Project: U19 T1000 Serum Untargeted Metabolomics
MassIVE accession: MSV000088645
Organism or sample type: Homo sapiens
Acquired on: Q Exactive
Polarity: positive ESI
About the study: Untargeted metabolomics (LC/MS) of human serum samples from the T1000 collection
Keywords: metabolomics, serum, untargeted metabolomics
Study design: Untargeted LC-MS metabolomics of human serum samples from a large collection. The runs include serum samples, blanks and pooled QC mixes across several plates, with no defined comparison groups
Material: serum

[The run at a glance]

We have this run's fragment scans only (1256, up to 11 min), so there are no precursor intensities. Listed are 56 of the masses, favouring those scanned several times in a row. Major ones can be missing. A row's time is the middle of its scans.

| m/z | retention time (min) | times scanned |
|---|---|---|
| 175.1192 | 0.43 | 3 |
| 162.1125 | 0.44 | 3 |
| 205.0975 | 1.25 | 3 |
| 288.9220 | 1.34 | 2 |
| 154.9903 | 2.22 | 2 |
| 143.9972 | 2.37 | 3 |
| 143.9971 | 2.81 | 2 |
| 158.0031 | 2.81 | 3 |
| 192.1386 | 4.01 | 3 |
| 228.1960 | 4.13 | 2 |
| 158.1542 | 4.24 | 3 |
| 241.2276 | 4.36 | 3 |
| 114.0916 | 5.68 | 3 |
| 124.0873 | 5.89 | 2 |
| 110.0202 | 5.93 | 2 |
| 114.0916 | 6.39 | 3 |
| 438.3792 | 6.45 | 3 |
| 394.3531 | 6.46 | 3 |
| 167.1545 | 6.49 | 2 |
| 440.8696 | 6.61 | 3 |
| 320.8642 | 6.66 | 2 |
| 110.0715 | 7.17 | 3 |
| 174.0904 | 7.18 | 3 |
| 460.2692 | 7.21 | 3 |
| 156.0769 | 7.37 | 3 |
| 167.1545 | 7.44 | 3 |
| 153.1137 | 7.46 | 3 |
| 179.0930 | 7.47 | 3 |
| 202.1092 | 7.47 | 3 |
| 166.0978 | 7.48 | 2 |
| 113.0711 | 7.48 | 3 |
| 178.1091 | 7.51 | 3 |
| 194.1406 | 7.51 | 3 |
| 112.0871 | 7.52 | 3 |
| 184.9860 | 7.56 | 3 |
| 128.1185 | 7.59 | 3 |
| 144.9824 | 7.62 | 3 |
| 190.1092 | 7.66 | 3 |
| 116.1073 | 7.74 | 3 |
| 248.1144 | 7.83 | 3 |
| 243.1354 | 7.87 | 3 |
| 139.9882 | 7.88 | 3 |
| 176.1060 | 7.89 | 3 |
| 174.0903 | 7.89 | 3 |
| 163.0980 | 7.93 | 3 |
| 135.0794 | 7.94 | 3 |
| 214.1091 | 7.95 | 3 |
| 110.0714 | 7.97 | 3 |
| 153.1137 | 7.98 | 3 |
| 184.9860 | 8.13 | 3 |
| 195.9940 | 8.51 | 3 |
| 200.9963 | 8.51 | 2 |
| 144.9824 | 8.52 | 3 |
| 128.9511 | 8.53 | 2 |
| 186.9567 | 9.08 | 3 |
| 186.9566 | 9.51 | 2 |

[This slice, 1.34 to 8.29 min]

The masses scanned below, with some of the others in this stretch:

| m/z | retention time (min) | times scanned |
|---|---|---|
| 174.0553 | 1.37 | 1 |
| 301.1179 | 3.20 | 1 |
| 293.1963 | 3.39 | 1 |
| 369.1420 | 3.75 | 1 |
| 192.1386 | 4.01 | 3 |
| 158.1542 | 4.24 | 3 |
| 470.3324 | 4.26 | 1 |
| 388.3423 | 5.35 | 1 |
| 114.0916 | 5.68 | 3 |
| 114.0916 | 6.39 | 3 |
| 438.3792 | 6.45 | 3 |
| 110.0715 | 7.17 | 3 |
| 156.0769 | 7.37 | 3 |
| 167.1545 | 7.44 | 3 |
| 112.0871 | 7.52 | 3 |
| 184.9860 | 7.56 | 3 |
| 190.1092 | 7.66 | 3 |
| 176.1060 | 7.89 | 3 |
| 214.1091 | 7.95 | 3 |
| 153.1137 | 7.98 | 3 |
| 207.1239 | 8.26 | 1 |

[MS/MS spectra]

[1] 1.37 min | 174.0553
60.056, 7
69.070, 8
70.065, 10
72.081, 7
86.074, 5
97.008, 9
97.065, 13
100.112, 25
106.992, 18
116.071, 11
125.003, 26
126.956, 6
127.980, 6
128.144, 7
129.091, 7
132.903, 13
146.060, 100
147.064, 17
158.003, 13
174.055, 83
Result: Neutral losses: CO to 146.060. Tentative composition C10H8NO2+. This spectrum alone may not be enough to confirm it.

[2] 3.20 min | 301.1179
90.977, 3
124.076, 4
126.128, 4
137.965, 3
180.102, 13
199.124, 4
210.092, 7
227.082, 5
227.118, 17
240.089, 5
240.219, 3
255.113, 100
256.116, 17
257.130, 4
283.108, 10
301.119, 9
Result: Neutral losses: CH2O2 to 255.113, C2H2O3 to 227.118. Ion C16H17N2O4+, likely [M+H]+ of C16H16N2O4; structure open. Estimated probability 0.81.
Candidates for C16H16N2O4 [M+H]+, with the chance of each: C=CC1=C(C)C(=CC2=C(C)C(=CCC(=O)O)C(=O)N2)NC1=O (in silico): 0.05 | C=CC1=C(C)C(=O)NC1=CC1=C(C)C(=CCC(=O)O)C(=O)N1 (in silico): 0.05 | other: 0.90

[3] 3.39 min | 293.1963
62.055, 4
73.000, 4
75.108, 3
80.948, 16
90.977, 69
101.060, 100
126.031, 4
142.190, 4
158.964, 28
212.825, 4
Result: Ion C14H29O6+, likely [M+H]+ of C14H28O6; structure open. Some main peaks are unassigned, so the spectrum may be mixed.

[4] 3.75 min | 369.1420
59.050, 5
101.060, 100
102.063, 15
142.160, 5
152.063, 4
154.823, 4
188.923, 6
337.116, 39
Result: Neutral losses: CH4O to 337.116. Ion C18H22N2NaO5+, likely [M+Na]+ of C18H22N2O5; structure open. Another ion of the same compound would help confirm this. Estimated probability 0.88.

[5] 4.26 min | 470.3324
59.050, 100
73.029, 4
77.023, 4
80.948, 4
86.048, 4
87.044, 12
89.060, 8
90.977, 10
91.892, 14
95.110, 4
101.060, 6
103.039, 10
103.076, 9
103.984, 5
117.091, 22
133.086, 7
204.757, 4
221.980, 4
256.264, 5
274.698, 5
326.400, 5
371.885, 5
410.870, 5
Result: Small ions: 117.091 C6H13O2+, 103.076 C5H11O2+, 103.039 C4H7O3+, 87.044 C4H7O2+, 59.050 C3H7O+. Tentative formulas, best first: C22H48NO9+ 0.20.

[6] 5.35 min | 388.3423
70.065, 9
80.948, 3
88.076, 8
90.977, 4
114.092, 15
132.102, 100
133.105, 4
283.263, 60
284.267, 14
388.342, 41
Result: [M+H]+ of C22H45NO4; probably 2-[bis(2-hydroxyethyl)amino]ethyl hexadecanoate, CCCCCCCCCCCCCCCC(=O)OCCN(CCO)CCO or a near isomer. Estimated probability 0.70.

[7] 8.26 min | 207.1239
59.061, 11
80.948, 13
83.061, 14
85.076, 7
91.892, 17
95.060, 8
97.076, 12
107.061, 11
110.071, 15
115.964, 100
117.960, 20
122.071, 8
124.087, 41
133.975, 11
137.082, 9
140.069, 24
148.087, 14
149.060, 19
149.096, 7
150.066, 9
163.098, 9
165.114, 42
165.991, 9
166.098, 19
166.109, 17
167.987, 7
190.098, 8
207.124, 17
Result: Neutral losses: C2H2O to 165.114. Tentative composition C10H15N4O+. Estimated probability 0.65.

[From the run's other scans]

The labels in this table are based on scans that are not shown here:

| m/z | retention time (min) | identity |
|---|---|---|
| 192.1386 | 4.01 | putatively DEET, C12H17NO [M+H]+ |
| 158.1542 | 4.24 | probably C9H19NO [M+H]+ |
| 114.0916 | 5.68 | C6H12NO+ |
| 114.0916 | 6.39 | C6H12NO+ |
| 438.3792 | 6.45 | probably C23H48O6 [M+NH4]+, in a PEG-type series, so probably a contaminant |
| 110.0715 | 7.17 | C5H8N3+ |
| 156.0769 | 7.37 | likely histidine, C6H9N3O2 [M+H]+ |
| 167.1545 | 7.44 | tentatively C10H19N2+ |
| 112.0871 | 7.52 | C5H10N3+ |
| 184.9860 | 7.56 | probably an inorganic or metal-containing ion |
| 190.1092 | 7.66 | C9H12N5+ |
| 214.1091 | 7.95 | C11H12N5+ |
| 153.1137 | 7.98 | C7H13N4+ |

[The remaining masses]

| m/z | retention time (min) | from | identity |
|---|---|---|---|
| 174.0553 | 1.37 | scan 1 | tentatively C10H8NO2+ |
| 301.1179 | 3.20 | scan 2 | probably C16H16N2O4 [M+H]+ |
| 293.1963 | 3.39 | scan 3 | probably C14H28O6 [M+H]+ (the spectrum may be mixed) |
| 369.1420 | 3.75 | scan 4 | probably C18H22N2O5 [M+Na]+ |
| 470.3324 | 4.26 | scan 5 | unknown |
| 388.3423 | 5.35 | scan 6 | likely 2-[bis(2-hydroxyethyl)amino]ethyl hexadecanoate or an isomer, C22H45NO4 [M+H]+, usually a lab contaminant |
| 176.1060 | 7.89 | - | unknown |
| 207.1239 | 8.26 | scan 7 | tentatively C10H15N4O+ |